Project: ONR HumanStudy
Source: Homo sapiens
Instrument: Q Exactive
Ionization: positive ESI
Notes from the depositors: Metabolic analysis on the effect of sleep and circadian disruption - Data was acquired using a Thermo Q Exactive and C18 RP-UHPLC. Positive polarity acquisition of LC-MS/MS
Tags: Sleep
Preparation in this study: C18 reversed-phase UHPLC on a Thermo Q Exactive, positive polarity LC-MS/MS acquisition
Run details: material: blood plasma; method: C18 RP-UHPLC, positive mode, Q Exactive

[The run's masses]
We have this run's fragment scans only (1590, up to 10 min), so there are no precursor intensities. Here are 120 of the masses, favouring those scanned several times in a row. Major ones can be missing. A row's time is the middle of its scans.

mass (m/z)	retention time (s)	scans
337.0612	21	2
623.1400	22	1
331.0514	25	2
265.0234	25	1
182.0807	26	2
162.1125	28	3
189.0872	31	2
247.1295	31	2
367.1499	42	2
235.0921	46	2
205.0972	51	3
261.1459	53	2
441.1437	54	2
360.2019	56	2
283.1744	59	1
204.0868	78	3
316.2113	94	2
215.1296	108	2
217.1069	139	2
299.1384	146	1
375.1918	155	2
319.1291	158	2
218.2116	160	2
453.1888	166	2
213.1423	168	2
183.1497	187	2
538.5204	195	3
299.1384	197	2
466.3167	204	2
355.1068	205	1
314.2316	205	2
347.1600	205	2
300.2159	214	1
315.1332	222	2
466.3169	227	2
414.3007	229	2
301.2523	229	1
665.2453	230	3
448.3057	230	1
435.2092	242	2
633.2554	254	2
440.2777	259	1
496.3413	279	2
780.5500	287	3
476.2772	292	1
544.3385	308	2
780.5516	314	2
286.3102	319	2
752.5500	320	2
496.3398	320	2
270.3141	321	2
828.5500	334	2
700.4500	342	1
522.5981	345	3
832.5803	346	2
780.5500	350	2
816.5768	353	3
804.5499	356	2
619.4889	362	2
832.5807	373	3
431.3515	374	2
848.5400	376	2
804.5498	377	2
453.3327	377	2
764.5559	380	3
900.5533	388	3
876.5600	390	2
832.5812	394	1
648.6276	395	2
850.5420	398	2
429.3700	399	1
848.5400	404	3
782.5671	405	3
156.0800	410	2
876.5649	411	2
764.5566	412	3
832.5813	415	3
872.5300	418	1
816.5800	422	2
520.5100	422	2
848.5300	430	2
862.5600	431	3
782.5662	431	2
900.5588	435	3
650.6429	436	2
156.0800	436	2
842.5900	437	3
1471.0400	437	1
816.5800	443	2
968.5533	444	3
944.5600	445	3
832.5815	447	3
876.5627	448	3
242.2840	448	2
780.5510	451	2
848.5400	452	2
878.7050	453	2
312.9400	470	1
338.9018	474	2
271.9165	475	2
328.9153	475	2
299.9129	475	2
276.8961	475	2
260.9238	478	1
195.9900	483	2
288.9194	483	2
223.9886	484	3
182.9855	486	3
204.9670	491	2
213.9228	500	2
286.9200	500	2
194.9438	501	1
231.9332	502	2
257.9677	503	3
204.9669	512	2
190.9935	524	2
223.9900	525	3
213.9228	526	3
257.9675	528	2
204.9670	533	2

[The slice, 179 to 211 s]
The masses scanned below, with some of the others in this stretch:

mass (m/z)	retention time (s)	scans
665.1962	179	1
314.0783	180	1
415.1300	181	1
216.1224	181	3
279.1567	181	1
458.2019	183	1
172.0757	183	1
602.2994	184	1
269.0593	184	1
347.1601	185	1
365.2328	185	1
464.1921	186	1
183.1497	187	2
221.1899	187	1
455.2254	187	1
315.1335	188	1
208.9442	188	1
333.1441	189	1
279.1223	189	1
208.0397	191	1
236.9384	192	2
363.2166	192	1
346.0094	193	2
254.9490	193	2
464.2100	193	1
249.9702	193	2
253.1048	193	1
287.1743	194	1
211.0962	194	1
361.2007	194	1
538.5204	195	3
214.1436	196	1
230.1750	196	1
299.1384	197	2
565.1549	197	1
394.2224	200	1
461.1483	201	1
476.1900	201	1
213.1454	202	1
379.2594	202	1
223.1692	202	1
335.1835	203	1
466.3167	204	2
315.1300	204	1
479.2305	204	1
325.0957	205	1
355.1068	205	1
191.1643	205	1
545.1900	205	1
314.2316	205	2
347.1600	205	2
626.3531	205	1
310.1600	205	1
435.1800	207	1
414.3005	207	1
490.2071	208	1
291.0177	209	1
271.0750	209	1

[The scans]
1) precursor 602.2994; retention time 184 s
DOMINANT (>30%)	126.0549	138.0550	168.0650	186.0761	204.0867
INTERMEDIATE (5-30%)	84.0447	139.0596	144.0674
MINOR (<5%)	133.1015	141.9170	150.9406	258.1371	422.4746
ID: Ion formula probably C29H48NO10S+. Confidence 0.61.
Fragment ions:
- 84.0447 = C4H6NO+
- 126.0549 = C6H8NO2+
- 133.1015 = C10H13+
- 138.0550 = C7H8NO2+
- 168.0650 = C8H10NO3+
- 186.0761 = C8H12NO4+
- 204.0867 = C8H14NO5+

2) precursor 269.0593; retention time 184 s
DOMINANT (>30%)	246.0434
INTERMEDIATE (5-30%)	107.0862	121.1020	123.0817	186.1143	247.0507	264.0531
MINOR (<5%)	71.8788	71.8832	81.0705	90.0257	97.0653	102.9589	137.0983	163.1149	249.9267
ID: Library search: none. Formula: undetermined. Low-mass fragments fit 121.1020 C9H13+, 107.0862 C8H11+.

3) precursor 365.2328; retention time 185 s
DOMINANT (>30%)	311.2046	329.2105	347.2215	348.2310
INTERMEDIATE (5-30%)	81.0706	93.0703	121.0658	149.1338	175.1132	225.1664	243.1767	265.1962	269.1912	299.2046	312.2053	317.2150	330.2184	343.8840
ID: Likely formula C21H32O5 ([M+H]+, ion C21H33O5+). A better scan would help confirm this. Confidence 0.75.
Structure candidates for C21H32O5 [M+H]+, most likely first:
- 20alpha-Dihydrocortisol, CC12CCC(=O)C=C1CCC1C2C(O)CC2(C)C1CCC2(O)C(O)CO: 34%
- CC12C=CC(=O)CC1CCC1C2C(O)CC2(C)C1CCC2(O)C(O)CO: 5%
- something else: 61%
Fragment ions:
- 81.0706 = C6H9+
- 93.0703 = C7H9+
- 265.1962 = C20H25+
- 269.1912 = C19H25O+
- 329.2105 = C21H29O3+ (2 H2O lost)
- 330.2184 = C21H30O3+•
- 347.2215 = C21H31O4+ (H2O lost)
- 348.2310 = C21H32O4+•

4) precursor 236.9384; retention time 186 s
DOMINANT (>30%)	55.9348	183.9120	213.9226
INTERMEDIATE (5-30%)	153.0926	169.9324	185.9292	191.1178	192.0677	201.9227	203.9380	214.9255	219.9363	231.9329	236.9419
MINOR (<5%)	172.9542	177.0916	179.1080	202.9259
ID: Reads as inorganic or metal-containing ion. Confidence 0.80.

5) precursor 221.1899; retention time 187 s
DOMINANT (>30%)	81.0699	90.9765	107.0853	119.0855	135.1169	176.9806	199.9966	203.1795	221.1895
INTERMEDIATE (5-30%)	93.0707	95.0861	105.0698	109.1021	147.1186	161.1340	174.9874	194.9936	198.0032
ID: Likely formula C15H24O ([M+H]+, ion C15H25O+). Confidence 0.95.
Fragment ions:
- 81.0699 = C6H9+
- 93.0707 = C7H9+
- 95.0861 = C7H11+
- 105.0698 = C8H9+
- 107.0853 = C8H11+
- 109.1021 = C8H13+
- 119.0855 = C9H11+
- 135.1169 = C10H15+ (C5H10O lost)
- 203.1795 = C15H23+ (H2O lost)
- 221.1895 = C15H25O+ (precursor)

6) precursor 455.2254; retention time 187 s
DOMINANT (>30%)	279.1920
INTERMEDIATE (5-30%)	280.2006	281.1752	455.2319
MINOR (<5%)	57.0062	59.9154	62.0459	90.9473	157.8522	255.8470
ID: Ion formula probably C21H36NaO9+. Confidence 0.62.
Fragment ions:
- 279.1920 = C15H28NaO3+
- 281.1752 = C16H25O4+

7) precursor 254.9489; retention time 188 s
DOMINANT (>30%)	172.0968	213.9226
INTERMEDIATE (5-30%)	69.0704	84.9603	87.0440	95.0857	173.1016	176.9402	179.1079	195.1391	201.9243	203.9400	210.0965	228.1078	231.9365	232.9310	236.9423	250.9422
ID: Reads as inorganic or metal-containing ion. A better scan would help confirm this. Confidence 0.78.

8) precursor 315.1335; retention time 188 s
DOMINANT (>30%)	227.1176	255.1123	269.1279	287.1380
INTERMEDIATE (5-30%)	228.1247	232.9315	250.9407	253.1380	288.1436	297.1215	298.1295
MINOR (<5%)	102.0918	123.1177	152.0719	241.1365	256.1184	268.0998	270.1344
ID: Likely formula C17H18N2O4 ([M+H]+, ion C17H19N2O4+). Confidence 0.80. Likely class: Tetrapyrroles and derivatives.
Structure candidates for C17H18N2O4 [M+H]+, most likely first:
- C=CC1=C(C)C(=O)NC1=Cc1[nH]c(C=O)c(CCC(=O)O)c1C: 27%
- C=CC1=C(C)C(=Cc2[nH]c(C=O)c(CCC(=O)O)c2C)NC1=O: 6%
- something else: 67%
Fragment ions:
- 227.1176 = C14H15N2O+ (C3H4O3 lost)
- 228.1247 = C14H16N2O+•
- 255.1123 = C15H15N2O2+ (C2H4O2 lost)
- 269.1279 = C16H17N2O2+ (CH2O2 lost)
- 287.1380 = C16H19N2O3+ (CO lost)

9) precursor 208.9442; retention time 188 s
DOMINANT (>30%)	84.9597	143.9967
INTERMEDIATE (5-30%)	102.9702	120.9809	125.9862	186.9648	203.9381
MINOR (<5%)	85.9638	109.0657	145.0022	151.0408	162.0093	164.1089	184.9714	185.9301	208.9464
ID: Reads as inorganic or metal-containing ion. Confidence 0.80.

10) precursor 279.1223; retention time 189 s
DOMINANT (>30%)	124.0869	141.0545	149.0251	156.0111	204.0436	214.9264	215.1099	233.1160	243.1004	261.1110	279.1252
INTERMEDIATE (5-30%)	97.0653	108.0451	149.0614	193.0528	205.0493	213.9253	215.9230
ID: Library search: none. Formula: undetermined. Mass differences fit H2O to 261.1110, 2 H2O to 243.1004, CH2O2 to 233.1160. Low-mass fragments fit 124.0869 C6H10N3+, 108.0451 C6H6NO+, 97.0653 C6H9O+.

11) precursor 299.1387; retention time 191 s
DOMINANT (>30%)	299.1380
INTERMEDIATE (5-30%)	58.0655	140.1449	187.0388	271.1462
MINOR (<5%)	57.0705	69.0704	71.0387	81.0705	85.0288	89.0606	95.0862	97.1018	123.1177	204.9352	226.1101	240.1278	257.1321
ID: Ion formula probably C17H19N2O3+. A better scan would help confirm this. Confidence 0.71.
Fragment ions:
- 57.0705 = C4H9+
- 58.0655 = C3H8N+
- 69.0704 = C5H9+
- 81.0705 = C6H9+
- 85.0288 = C4H5O2+
- 95.0862 = C7H11+
- 97.1018 = C7H13+
- 123.1177 = C9H15+
- 187.0388 = C11H7O3+
- 226.1101 = C14H14N2O+•
- 299.1380 = C17H19N2O3+ (precursor)

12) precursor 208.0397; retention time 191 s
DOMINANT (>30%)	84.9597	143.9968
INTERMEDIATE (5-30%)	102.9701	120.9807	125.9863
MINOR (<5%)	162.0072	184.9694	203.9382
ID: Reads as calcium adduct ion (CaC7H10N3O2+). Confidence 0.80.

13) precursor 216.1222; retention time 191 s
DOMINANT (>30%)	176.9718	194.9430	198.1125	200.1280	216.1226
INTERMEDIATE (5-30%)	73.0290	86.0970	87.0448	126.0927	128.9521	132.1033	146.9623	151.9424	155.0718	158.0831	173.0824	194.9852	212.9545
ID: Ion formula probably C10H18NO4+.

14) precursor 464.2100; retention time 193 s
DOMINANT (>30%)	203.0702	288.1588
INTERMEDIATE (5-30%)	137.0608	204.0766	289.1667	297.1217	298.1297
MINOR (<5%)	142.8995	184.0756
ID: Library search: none. Ranked ion formulas (unconfirmed): C26H31N3O3P+, score 0.08.

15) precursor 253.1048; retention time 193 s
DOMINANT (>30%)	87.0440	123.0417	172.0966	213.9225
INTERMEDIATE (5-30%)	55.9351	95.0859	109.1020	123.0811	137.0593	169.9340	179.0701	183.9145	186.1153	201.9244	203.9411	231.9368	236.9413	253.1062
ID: Ion formula probably C11H18NaO5+. This ion alone may not settle the call. Much of the strong signal is not assigned to this ion.

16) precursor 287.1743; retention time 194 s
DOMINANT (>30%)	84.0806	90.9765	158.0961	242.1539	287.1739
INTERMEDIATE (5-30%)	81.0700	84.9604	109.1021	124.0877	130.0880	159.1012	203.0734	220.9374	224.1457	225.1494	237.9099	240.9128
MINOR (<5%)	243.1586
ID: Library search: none. Ranked ion formulas (unconfirmed): C17H23N2O2+, score 0.09. Mass differences fit CH3NO to 242.1539. Low-mass fragments fit 158.0961 C11H12N+, 84.0806 C5H10N+, 81.0700 C6H9+.

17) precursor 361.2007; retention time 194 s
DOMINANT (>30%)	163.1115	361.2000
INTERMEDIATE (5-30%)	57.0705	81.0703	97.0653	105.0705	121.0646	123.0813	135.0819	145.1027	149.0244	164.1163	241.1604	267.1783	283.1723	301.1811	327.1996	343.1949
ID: [M+H]+ of C21H28O5; best candidate, uncertain: Cortisone, CC12CCC(=O)C=C1CCC1C2C(=O)CC2(C)C1CCC2(O)C(=O)CO. Confidence 0.55.
Structure candidates for C21H28O5 [M+H]+, most likely first:
- Cortisone, CC12CCC(=O)C=C1CCC1C2C(=O)CC2(C)C1CCC2(O)C(=O)CO: 55%
- aldosterone hemiacetal, CC12CCC(=O)C=C1CCC1C2C2CC3(C(O)O2)C(C(=O)CO)CCC13: 7%
- Cinerin ii, CC=CCC1=C(C)C(OC(=O)C2C(C=C(C)C(=O)OC)C2(C)C)CC1=O: 4%
- CC12CCC(=O)C=C1CCC1C2C(=O)CC2(CO)C(C(=O)CO)CCC12 (in silico): 3%
- something else: 31%
Fragment ions:
- 57.0705 = C4H9+
- 81.0703 = C6H9+
- 97.0653 = C6H9O+
- 105.0705 = C8H9+
- 121.0646 = C8H9O+
- 123.0813 = C8H11O+
- 163.1115 = C11H15O+
- 301.1811 = C19H25O3+ (C2H4O2 lost)
- 361.2000 = C21H29O5+ (precursor)

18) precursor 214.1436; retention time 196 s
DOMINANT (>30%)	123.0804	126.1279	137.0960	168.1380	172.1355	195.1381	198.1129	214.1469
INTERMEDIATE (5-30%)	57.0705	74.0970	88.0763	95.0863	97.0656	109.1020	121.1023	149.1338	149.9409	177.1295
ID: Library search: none. Ranked ion formulas (unconfirmed): C11H20NO3+, score 0.88. If right, neutral C11H19NO3, [M+H]+. If C11H20NO3+: fragment formulas: 198.1129 C10H16NO3+, 168.1380 C10H18NO+, 137.0960 C9H13O+, 126.1279 C8H16N+, 123.0804 C8H11O+, 109.1020 C8H13+, 97.0656 C6H9O+, 95.0863 C7H11+, 88.0763 C4H10NO+, 74.0970 C4H12N+, 57.0705 C4H9+. Mass differences fit CH2O2 to 168.1380, C3H9NO2 to 123.0804.

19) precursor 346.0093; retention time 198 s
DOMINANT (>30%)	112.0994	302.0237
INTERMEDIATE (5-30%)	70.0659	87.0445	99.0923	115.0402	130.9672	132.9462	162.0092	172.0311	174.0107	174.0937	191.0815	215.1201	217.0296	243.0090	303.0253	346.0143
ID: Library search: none. Formula: undetermined. Low-mass fragments fit 99.0923 C5H11N2+, 87.0445 C4H7O2+, 70.0659 C4H8N+.

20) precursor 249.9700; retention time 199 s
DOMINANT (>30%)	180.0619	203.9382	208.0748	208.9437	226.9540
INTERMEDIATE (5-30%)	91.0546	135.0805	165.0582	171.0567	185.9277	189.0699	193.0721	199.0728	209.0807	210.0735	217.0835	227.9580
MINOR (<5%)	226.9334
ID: Reads as iron adduct ion (FeC5H10N2O4S+). Confidence 0.66.

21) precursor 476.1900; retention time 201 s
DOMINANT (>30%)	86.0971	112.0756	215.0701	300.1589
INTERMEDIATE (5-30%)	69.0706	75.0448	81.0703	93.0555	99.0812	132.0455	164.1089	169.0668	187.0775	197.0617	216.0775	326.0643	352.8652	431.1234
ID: Likely formula C24H29NO9 ([M+H]+, ion C24H30NO9+). Confidence 0.83.
Fragment ions:
- 69.0706 = C5H9+
- 75.0448 = C3H7O2+
- 81.0703 = C6H9+
- 86.0971 = C5H12N+
- 93.0555 = C3H9O3+
- 99.0812 = C6H11O+
- 112.0756 = C6H10NO+
- 215.0701 = C13H11O3+
- 216.0775 = C13H12O3+•
- 300.1589 = C18H22NO3+

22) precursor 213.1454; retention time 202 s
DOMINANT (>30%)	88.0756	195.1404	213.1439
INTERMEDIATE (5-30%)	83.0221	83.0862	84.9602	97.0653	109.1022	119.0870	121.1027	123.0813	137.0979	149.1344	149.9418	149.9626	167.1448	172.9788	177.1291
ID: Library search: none. Formula: undetermined.

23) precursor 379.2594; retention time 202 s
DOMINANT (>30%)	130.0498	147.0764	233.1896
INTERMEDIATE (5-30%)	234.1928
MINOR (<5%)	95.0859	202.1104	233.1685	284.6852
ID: Ion formula probably C21H35N2O4+. This ion alone may not settle the call. Confidence 0.53.
Fragment ions:
- 130.0498 = C5H8NO3+
- 147.0764 = C5H11N2O3+
- 233.1896 = C16H25O+

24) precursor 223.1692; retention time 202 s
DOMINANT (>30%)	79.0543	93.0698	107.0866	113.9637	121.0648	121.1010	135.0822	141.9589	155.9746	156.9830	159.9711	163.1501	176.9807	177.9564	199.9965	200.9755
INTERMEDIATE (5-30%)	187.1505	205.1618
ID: Ion formula probably C14H23O2+. A better scan would help confirm this. Much of the strong signal is not assigned to this ion.

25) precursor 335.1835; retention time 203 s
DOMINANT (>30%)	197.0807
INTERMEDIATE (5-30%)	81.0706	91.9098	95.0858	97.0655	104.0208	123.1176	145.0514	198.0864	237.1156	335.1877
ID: Likely formula C17H28O5 ([M+Na]+, ion C17H28NaO5+). A better scan would help confirm this. Confidence 0.73.
Fragment ions:
- 81.0706 = C6H9+
- 95.0858 = C7H11+
- 97.0655 = C6H9O+
- 123.1176 = C9H15+
- 197.0807 = C10H13O4+

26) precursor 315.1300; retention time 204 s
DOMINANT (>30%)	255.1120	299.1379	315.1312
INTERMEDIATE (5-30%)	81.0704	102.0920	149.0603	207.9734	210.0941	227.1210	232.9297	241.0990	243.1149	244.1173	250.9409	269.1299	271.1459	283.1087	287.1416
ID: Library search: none. Formula: undetermined. Low-mass fragments fit 102.0920 C5H12NO+, 81.0704 C6H9+.

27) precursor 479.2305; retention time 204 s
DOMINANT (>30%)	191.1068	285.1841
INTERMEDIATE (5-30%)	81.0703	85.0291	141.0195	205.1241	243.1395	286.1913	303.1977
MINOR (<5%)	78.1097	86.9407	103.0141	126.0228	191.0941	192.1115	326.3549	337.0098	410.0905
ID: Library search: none. Formula: undetermined. Low-mass fragments fit 85.0291 C4H5O2+, 81.0703 C6H9+.

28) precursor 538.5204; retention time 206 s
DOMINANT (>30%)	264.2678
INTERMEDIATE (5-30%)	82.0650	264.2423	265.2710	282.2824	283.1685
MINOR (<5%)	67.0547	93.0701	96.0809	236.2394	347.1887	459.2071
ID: Probably Cer 34:1;O2, C34H67NO3, as [M+H]+. A better scan would help confirm this. Confidence 0.71.
Fragment ions:
- 82.0650 = C5H8N+
- 264.2678 = C18H34N+

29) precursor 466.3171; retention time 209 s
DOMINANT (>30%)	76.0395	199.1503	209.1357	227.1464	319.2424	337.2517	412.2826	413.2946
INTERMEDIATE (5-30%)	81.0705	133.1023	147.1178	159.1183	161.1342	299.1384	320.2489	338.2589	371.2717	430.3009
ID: Ion formula C26H44NO6+; adduct and structure open. Confidence 0.97. Likely class: Steroids and steroid derivatives. A better scan would help confirm this.
Fragment ions:
- 81.0705 = C6H9+
- 319.2424 = C24H31+
- 320.2489 = C24H32+•
- 337.2517 = C24H33O+
- 338.2589 = C24H34O+•
- 412.2826 = C26H38NO3+ (3 H2O lost)

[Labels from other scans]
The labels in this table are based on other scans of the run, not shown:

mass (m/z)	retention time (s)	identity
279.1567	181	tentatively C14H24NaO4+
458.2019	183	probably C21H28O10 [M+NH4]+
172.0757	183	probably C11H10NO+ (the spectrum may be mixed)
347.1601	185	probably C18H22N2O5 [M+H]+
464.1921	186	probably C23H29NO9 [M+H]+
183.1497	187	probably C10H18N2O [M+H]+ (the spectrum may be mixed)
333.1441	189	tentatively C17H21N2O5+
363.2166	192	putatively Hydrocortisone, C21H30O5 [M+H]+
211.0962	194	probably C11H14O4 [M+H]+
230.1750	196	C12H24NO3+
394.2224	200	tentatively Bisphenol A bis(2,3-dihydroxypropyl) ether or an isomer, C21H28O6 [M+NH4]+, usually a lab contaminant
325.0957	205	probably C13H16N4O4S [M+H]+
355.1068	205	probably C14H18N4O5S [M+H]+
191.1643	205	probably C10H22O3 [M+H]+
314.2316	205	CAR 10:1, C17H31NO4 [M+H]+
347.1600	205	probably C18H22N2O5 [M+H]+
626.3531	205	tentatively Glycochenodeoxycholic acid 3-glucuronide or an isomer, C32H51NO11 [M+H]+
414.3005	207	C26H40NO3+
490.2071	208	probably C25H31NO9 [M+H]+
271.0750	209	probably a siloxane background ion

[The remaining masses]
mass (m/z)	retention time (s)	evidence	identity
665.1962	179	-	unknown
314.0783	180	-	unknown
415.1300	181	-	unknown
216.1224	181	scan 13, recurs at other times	tentatively C10H18NO4+ (perhaps background, or a peak's tail)
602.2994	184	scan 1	tentatively C29H48NO10S+
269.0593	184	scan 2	unknown
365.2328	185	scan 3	probably C21H32O5 [M+H]+
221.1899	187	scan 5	probably C15H24O [M+H]+
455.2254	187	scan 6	tentatively C21H36NaO9+
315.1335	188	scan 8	probably C17H18N2O4 [M+H]+
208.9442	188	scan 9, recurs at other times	probably an inorganic or metal-containing ion (perhaps background, or a peak's tail)
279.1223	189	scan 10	unknown
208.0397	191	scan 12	probably a calcium adduct ion
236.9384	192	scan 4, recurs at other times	probably an inorganic or metal-containing ion (perhaps background, or a peak's tail)
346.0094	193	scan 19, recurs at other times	unknown (perhaps background, or a peak's tail)
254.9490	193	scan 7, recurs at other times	probably an inorganic or metal-containing ion (perhaps background, or a peak's tail)
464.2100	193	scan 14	unknown
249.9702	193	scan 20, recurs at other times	probably an iron adduct ion (perhaps background, or a peak's tail)
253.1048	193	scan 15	tentatively C11H18NaO5+ (the spectrum may be mixed)
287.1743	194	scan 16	unknown
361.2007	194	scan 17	tentatively Cortisone, C21H28O5 [M+H]+
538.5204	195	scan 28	likely Cer 34:1;O2, C34H67NO3 [M+H]+
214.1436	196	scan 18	unknown
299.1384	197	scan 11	tentatively C17H19N2O3+
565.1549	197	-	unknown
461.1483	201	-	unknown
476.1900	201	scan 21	probably C24H29NO9 [M+H]+
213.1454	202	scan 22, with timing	probably [M+Na]+ of the molecule that gives 191.1643 (C10H22O3)
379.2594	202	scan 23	tentatively C21H35N2O4+
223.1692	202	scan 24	tentatively C14H23O2+ (the spectrum may be mixed)
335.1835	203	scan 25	probably C17H28O5 [M+Na]+
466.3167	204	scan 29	probably C26H44NO6+
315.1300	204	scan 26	unknown
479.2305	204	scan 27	unknown
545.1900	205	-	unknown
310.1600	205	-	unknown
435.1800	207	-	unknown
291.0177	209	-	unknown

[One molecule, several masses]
- At 205 s, 2 masses probably come from one molecule, C10H22O3: 191.1643 [M+H]+ and 213.1454 [M+Na]+.